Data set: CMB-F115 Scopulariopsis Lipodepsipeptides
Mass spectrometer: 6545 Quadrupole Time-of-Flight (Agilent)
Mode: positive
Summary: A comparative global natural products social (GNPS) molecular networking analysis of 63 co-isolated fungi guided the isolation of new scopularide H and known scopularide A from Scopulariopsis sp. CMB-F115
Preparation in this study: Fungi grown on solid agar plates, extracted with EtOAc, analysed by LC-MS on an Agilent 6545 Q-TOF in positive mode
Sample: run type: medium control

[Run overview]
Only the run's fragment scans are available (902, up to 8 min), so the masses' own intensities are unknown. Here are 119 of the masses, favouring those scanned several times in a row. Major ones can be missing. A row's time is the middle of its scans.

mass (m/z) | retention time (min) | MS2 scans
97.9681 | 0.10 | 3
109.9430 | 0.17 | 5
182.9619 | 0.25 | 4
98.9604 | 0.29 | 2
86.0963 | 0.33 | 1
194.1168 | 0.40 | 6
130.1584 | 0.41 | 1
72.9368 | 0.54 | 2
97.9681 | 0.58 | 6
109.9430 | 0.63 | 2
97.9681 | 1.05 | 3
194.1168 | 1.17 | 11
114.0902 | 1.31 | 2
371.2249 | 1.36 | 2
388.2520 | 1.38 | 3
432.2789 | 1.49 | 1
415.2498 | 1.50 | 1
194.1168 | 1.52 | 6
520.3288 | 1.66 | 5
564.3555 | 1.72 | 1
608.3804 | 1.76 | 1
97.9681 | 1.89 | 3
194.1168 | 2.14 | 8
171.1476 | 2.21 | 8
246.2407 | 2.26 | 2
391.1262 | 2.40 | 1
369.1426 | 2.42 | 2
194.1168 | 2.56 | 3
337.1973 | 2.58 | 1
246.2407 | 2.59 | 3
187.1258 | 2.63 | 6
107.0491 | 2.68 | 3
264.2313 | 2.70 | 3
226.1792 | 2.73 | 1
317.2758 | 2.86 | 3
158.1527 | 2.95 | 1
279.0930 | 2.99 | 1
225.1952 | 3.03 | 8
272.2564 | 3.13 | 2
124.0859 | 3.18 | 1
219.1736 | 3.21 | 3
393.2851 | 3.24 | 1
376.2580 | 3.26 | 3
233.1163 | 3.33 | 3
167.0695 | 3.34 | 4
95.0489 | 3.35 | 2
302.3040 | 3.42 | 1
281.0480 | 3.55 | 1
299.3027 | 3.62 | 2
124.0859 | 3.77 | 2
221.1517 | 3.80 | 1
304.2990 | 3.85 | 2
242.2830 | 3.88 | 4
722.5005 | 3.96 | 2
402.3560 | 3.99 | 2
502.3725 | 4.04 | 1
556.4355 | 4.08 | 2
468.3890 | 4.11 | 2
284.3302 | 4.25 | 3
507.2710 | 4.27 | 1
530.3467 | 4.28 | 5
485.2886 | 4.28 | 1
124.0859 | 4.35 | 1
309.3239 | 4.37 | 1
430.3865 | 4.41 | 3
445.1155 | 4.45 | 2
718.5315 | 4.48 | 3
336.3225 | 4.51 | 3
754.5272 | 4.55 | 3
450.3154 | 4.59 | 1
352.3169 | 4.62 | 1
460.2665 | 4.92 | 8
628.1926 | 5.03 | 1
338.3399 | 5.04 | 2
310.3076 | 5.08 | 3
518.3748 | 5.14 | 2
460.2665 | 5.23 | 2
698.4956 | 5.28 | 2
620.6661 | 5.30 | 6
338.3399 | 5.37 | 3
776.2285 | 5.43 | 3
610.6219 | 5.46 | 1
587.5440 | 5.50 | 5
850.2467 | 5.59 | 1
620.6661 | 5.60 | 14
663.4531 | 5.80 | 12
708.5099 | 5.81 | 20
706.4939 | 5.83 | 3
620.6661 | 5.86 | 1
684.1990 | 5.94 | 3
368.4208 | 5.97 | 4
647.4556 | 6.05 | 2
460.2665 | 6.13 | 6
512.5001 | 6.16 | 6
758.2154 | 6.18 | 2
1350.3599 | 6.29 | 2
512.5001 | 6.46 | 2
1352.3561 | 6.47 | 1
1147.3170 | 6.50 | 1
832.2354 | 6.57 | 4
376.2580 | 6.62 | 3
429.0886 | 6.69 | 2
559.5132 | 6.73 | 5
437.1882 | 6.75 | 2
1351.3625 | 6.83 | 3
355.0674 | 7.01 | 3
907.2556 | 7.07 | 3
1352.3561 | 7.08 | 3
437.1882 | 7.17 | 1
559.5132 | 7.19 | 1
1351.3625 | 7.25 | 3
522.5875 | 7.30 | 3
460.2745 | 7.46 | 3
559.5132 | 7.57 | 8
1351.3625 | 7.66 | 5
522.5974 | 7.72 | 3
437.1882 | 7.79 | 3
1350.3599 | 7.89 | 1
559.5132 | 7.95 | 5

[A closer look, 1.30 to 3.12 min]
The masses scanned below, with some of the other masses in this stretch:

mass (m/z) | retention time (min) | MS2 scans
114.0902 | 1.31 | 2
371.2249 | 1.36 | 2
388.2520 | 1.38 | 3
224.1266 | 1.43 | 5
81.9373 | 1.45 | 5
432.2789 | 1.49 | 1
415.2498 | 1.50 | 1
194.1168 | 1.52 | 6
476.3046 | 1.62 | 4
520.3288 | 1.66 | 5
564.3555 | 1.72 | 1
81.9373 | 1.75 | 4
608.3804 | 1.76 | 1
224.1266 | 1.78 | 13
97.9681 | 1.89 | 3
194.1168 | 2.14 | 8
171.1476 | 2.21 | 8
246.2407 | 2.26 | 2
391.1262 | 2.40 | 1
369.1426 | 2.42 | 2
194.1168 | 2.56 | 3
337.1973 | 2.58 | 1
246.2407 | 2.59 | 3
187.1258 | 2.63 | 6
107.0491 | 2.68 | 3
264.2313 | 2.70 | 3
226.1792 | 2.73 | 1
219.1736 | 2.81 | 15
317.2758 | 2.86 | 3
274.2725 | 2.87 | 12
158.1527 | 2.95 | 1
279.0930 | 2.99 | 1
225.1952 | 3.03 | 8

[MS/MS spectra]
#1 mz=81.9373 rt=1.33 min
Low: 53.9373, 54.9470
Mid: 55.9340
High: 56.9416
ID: Likely inorganic or metal-containing ion. Confidence 0.80.

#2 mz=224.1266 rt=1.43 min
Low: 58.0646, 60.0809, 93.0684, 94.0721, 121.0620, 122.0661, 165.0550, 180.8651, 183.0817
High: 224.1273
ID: The ion is C12H18NO3+. This scan alone may not settle the call. Confidence 0.98.
Peak formulas, by exact mass: 224.1273 precursor; 165.0550 C9H9O3+ (loss of C3H9N); 93.0684 C7H9+; 60.0809 C3H10N+; 58.0646 C3H8N+

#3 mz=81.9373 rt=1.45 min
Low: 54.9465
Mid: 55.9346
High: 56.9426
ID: Likely inorganic or metal-containing ion. Confidence 0.80.

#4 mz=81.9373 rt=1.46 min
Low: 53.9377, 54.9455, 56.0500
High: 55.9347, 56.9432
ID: Likely inorganic or metal-containing ion. Confidence 0.80.

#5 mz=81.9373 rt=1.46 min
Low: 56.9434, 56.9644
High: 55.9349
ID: Likely inorganic or metal-containing ion. Confidence 0.80.

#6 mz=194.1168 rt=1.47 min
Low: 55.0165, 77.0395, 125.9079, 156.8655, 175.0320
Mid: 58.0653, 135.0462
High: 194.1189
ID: C11H16NO2+; most likely C11H15NO2 as [M+H]+. No structure assigned.

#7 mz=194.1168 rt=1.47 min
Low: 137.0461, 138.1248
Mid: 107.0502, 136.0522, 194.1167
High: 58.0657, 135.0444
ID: Tentatively (4-carboxyphenyl)methyl-trimethylazanium, C[N+](C)(C)Cc1ccc(C(=O)O)cc1 (C11H16NO2, [M]+). Confidence 0.56.
Structure candidates for C11H16NO2 [M]+, most likely first: 0.56 (4-carboxyphenyl)methyl-trimethylazanium, C[N+](C)(C)Cc1ccc(C(=O)O)cc1; 0.06 (3-carboxyphenyl)methyl-trimethylazanium, C[N+](C)(C)Cc1cccc(C(=O)O)c1; 0.38 none of these
Peak formulas, by exact mass: 194.1167 precursor; 135.0444 C8H7O2+ (loss of C3H9N); 107.0502 C7H7O+ (loss of C4H9NO); 58.0657 C3H8N+

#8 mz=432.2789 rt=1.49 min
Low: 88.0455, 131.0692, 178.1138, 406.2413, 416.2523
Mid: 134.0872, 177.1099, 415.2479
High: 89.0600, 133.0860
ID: Ion formula probably C18H42NO10+. Another ion of the same compound would help confirm this. Confidence 0.77.
Peak formulas, by exact mass: 416.2523 C17H38NO10+ (loss of CH4); 133.0860 C6H13O3+; 131.0692 C6H11O3+; 89.0600 C4H9O2+

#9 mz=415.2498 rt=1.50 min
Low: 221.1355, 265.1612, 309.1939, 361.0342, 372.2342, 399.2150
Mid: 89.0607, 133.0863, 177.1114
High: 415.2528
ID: Likely Nonaethylene glycol, OCCOCCOCCOCCOCCOCCOCCOCCOCCO (C18H38O10, [M+H]+). Confidence 0.77.
Structure candidates for C18H38O10 [M+H]+, most likely first: 0.77 Nonaethylene glycol, OCCOCCOCCOCCOCCOCCOCCOCCOCCO; 0.23 none of these
Peak formulas, by exact mass: 415.2528 precursor; 177.1114 C8H17O4+ from *CCOCCOCCOCCO; 133.0863 C6H13O3+ from *CCOCCOCCO; 89.0607 C4H9O2+ from *CCOCCO

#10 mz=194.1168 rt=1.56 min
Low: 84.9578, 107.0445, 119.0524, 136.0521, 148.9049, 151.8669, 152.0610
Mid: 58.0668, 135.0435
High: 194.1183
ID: The ion is C11H16NO2+. This scan alone may not settle the call.

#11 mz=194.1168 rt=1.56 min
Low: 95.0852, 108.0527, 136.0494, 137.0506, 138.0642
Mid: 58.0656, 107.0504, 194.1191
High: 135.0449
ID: C11H16NO2+; most likely C11H15NO2 as [M+H]+. No structure assigned. This scan alone may not settle the call. Confidence 0.91.
Peak formulas, by exact mass: 194.1191 precursor; 135.0449 C8H7O2+ (loss of C3H9N); 107.0504 C7H7O+ (loss of C4H9NO); 95.0852 C7H11+ (loss of C4H5NO2); 58.0656 C3H8N+

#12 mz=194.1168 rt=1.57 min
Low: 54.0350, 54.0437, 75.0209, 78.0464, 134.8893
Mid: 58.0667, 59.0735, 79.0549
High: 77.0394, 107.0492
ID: C11H16NO2+; most likely C11H15NO2 as [M+H]+. No structure assigned. Confidence 0.89.
Peak formulas, by exact mass: 107.0492 C7H7O+ (loss of C4H9NO); 79.0549 C6H7+; 77.0394 C6H5+; 58.0667 C3H8N+; 54.0350 C3H4N+

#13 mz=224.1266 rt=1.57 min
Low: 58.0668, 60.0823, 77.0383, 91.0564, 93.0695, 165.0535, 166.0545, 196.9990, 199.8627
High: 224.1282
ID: Ion formula probably C12H18NO3+.

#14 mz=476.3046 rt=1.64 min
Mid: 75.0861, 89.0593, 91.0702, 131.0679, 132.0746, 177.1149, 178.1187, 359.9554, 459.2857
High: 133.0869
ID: Ion formula probably C20H46NO11+. Confidence 0.80. Likely class: Organooxygen compounds.
Peak formulas, by exact mass: 133.0869 C6H13O3+; 89.0593 C4H9O2+

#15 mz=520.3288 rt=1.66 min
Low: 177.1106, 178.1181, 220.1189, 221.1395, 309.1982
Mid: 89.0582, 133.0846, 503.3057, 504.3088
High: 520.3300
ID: Likely undecaethylene glycol, OCCOCCOCCOCCOCCOCCOCCOCCOCCOCCOCCO (C22H46O12, [M+NH4]+). Confidence 0.83. Likely class: Organooxygen compounds.
Structure candidates for C22H46O12 [M+NH4]+, most likely first: 0.83 undecaethylene glycol, OCCOCCOCCOCCOCCOCCOCCOCCOCCOCCOCCO; 0.17 none of these
Peak formulas, by exact mass: 520.3300 precursor; 503.3057 C22H47O12+ (loss of NH3); 221.1395 C10H21O5+ from *CCOCCOCCOCCOCCO; 220.1189 C9H18NO5+; 177.1106 C8H17O4+ from *CCOCCOCCOCCO; 133.0846 C6H13O3+ from *CCOCCOCCO; 89.0582 C4H9O2+ from *CCOCCO

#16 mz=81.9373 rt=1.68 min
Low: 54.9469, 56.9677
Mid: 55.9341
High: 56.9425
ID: Likely inorganic or metal-containing ion. Confidence 0.80.

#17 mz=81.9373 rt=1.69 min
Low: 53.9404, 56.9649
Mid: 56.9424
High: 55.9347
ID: Likely inorganic or metal-containing ion. Confidence 0.80.

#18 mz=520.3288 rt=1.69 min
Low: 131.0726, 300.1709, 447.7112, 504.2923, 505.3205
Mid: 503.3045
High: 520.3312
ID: The ion is C22H50NO12+. This scan alone may not settle the call.

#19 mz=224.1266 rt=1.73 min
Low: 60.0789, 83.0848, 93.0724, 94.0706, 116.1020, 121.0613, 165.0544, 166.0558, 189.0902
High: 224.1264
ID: The ion is C12H18NO3+. This scan alone may not settle the call.

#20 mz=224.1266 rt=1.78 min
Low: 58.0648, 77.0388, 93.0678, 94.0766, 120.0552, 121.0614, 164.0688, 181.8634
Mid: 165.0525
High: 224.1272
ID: Ion formula probably C12H18NO3+.

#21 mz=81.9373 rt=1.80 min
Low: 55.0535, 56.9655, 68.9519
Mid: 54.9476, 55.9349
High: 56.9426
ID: Likely inorganic or metal-containing ion. Confidence 0.80.

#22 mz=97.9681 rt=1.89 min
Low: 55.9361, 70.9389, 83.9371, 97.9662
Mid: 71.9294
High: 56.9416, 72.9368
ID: Likely inorganic or metal-containing ion. Confidence 0.80.

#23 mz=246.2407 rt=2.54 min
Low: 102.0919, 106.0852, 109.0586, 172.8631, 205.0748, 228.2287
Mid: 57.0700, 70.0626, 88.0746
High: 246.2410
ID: Fragments with one fitting formula: 106.0852 C4H12NO2+, 88.0746 C4H10NO+, 57.0700 C4H9+. No formula scored well. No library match.

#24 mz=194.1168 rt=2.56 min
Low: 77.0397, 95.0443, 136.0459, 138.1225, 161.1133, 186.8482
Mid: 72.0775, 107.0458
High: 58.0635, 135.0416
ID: The ion is C11H16NO2+. This scan alone may not settle the call. Much of the strong signal is not assigned to this ion.

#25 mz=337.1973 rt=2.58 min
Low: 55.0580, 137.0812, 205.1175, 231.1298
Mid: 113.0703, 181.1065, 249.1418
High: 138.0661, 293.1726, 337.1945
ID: Likely C1CN(c2nc(N3CCOCC3)nc(N3CCOCC3)n2)CCO1 (C15H24N6O3, [M+H]+). Confidence 0.79. Likely class: Triazines.
Structure candidates for C15H24N6O3 [M+H]+, most likely first: 0.79 C1CN(c2nc(N3CCOCC3)nc(N3CCOCC3)n2)CCO1; 0.21 none of these
Peak formulas, by exact mass: 337.1945 precursor; 293.1726 C13H21N6O2+ (loss of C2H4O); 205.1175 C9H13N6+; 181.1065 C8H13N4O+; 138.0661 C6H8N3O+; 137.0812 C6H9N4+; 113.0703 C5H9N2O+

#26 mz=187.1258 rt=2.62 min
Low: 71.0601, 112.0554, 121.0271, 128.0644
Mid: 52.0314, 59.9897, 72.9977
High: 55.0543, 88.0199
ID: C9H19N2S+; most likely C9H18N2S as [M+H]+. No structure assigned. Confidence 0.88.
Structure candidates for C9H18N2S [M+H]+, most likely first: 0.23 3-cyclohexyl-1,1-dimethylthiourea, CN(C)C(=S)NC1CCCCC1; 0.77 none of these
Peak formulas, by exact mass: 88.0199 C3H6NS+ (loss of C6H13N); 71.0601 C3H7N2+; 59.9897 CH2NS+; 55.0543 C4H7+

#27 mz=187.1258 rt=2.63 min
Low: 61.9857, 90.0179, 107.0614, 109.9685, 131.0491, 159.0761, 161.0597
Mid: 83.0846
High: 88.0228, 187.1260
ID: Likely 3-cyclohexyl-1,1-dimethylthiourea, CN(C)C(=S)NC1CCCCC1 (C9H18N2S, [M+H]+). This scan alone may not settle the call. Confidence 0.72.
Structure candidates for C9H18N2S [M+H]+, most likely first: 0.72 3-cyclohexyl-1,1-dimethylthiourea, CN(C)C(=S)NC1CCCCC1; 0.28 none of these
Peak formulas, by exact mass: 187.1260 precursor; 88.0228 C3H6NS+ (loss of C6H13N); 83.0846 C6H11+ from *C1CCCCC1

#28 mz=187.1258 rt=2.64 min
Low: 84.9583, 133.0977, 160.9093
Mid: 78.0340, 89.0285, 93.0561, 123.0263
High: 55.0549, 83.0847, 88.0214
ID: C9H19N2S+; most likely C9H18N2S as [M+H]+. No structure assigned. This scan alone may not settle the call. Confidence 0.87.
Structure candidates for C9H18N2S [M+H]+, most likely first: 0.19 3-cyclohexyl-1,1-dimethylthiourea, CN(C)C(=S)NC1CCCCC1; 0.81 none of these
Peak formulas, by exact mass: 88.0214 C3H6NS+ (loss of C6H13N); 83.0847 C6H11+; 78.0340 C5H4N+; 55.0549 C4H7+

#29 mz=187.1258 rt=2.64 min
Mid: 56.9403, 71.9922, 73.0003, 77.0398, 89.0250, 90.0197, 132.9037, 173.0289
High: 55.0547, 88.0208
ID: C9H19N2S+; most likely C9H18N2S as [M+H]+. No structure assigned. This scan alone may not settle the call. Confidence 0.87.
Structure candidates for C9H18N2S [M+H]+, most likely first: 0.19 3-cyclohexyl-1,1-dimethylthiourea, CN(C)C(=S)NC1CCCCC1; 0.81 none of these
Peak formulas, by exact mass: 88.0208 C3H6NS+ (loss of C6H13N); 77.0398 C6H5+; 55.0547 C4H7+

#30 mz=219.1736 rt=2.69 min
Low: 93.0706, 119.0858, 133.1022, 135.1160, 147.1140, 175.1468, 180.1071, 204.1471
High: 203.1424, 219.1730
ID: C15H23O+; most likely C15H22O as [M+H]+. No structure assigned. Confidence 0.87.
Structure candidates for C15H22O [M+H]+, most likely first: 0.30 3,5-Di-tert-butylbenzaldehyde, CC(C)(C)c1cc(C=O)cc(C(C)(C)C)c1; 0.70 none of these
Peak formulas, by exact mass: 219.1730 precursor; 203.1424 C14H19O+ (loss of CH4); 175.1468 C13H19+ (loss of C2H4O); 135.1160 C10H15+ (loss of C5H8O); 133.1022 C10H13+ (loss of C5H10O); 119.0858 C9H11+; 93.0706 C7H9+

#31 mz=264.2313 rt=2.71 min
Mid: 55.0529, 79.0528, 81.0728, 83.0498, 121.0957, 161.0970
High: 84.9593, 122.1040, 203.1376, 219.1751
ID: Ion formula probably C17H30NO+. Much of the strong signal is not assigned to this ion.

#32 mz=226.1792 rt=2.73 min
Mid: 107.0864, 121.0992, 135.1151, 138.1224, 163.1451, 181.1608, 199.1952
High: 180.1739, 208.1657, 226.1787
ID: Losses from the precursor: CH2O2 to 180.1739, C3H9NO2 to 135.1151. Fragments with one fitting formula: 107.0864 C8H11+. No formula scored well. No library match.

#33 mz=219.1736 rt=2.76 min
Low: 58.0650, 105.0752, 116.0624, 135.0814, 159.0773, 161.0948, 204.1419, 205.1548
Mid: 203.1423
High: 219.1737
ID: C15H23O+; most likely C15H22O as [M+H]+. No structure assigned. Confidence 0.71.
Peak formulas, by exact mass: 219.1737 precursor; 203.1423 C14H19O+ (loss of CH4); 161.0948 C11H13O+ (loss of C4H10); 135.0814 C9H11O+ (loss of C6H12)

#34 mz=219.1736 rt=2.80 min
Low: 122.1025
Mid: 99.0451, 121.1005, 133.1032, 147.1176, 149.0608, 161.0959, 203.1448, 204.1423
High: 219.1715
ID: No formula scored well. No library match.

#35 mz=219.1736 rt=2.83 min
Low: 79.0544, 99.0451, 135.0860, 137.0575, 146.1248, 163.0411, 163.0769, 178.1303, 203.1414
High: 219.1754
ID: Ion formula probably C15H23O+.

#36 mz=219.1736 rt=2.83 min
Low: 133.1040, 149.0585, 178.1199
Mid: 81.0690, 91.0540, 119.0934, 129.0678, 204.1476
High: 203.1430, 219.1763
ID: Ion formula probably C15H23O+. Confidence 0.89.
Peak formulas, by exact mass: 219.1763 precursor; 203.1430 C14H19O+ (loss of CH4); 91.0540 C7H7+; 81.0690 C6H9+

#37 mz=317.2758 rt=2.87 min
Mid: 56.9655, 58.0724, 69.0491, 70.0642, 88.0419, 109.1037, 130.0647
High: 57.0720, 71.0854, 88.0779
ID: Fragments with one fitting formula: 71.0854 C5H11+, 70.0642 C4H8N+. Possible markers: 70.0642 (proline immonium). No formula scored well. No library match.

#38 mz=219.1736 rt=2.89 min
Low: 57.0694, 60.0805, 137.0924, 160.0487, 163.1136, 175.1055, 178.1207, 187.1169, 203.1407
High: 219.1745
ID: Ion formula probably C15H23O+.

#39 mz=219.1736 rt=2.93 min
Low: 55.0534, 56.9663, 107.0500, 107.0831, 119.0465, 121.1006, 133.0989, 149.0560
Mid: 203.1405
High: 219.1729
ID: The ion is C15H23O+.

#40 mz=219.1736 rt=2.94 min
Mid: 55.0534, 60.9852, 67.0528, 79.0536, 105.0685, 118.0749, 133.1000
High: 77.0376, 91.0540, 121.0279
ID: The ion is C15H23O+. Much of the strong signal is not assigned to this ion.

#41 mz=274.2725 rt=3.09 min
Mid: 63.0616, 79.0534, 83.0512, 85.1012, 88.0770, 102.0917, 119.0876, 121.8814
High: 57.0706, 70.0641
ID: The ion is C16H36NO2+. Confidence 0.98. Likely class: Fatty Acyls.
Peak formulas, by exact mass: 102.0917 C5H12NO+; 88.0770 C4H10NO+; 85.1012 C6H13+; 79.0534 C6H7+; 70.0641 C4H8N+; 57.0706 C4H9+

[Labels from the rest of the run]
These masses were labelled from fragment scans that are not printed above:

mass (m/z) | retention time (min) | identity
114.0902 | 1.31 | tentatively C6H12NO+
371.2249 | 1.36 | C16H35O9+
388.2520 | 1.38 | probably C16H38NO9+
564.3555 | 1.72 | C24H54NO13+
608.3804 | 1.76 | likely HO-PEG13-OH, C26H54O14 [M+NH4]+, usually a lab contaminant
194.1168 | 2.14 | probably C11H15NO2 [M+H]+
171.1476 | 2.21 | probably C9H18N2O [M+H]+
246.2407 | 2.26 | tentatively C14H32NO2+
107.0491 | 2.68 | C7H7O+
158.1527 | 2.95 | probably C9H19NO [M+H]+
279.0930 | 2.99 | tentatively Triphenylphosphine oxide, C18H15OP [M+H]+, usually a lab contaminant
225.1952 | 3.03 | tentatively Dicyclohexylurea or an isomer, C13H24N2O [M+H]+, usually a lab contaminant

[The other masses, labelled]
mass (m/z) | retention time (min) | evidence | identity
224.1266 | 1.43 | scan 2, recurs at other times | probably C12H18NO3+ (perhaps background, or a peak's tail)
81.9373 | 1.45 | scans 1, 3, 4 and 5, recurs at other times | probably an inorganic or metal-containing ion (perhaps background, or a peak's tail)
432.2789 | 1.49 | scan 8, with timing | probably [M+NH4]+ of the molecule that gives 415.2498 (likely Nonaethylene glycol), usually a lab contaminant
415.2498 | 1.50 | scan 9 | likely Nonaethylene glycol, C18H38O10 [M+H]+, usually a lab contaminant
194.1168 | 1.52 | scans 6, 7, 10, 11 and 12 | tentatively (4-carboxyphenyl)methyl-trimethylazanium, C11H16NO2 [M]+, usually a lab contaminant
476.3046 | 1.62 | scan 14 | tentatively C20H46NO11+
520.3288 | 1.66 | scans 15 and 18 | likely undecaethylene glycol, C22H46O12 [M+NH4]+, usually a lab contaminant
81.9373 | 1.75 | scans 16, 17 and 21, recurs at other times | probably an inorganic or metal-containing ion (perhaps background, or a peak's tail)
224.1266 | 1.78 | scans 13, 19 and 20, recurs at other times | tentatively C12H18NO3+ (perhaps background, or a peak's tail)
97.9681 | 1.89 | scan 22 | probably an inorganic or metal-containing ion
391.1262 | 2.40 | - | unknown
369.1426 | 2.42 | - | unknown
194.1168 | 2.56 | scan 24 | probably C11H16NO2+ (the spectrum may be mixed)
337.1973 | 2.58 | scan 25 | likely C1CN(c2nc(N3CCOCC3)nc(N3CCOCC3)n2)CCO1, C15H24N6O3 [M+H]+, usually a lab contaminant
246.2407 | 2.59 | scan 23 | unknown
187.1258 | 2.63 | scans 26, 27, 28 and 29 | likely 3-cyclohexyl-1,1-dimethylthiourea, C9H18N2S [M+H]+
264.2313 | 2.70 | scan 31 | tentatively C17H30NO+ (the spectrum may be mixed)
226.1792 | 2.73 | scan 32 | unknown
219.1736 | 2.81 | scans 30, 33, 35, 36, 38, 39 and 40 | probably C15H22O [M+H]+
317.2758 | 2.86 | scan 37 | unknown
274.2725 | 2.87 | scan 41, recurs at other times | C16H36NO2+ (perhaps background, or a peak's tail)

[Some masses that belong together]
- At 1.50 min, 2 masses probably come from one molecule, likely Nonaethylene glycol (C18H38O10), usually a lab contaminant: 415.2498 [M+H]+ and 432.2789 [M+NH4]+.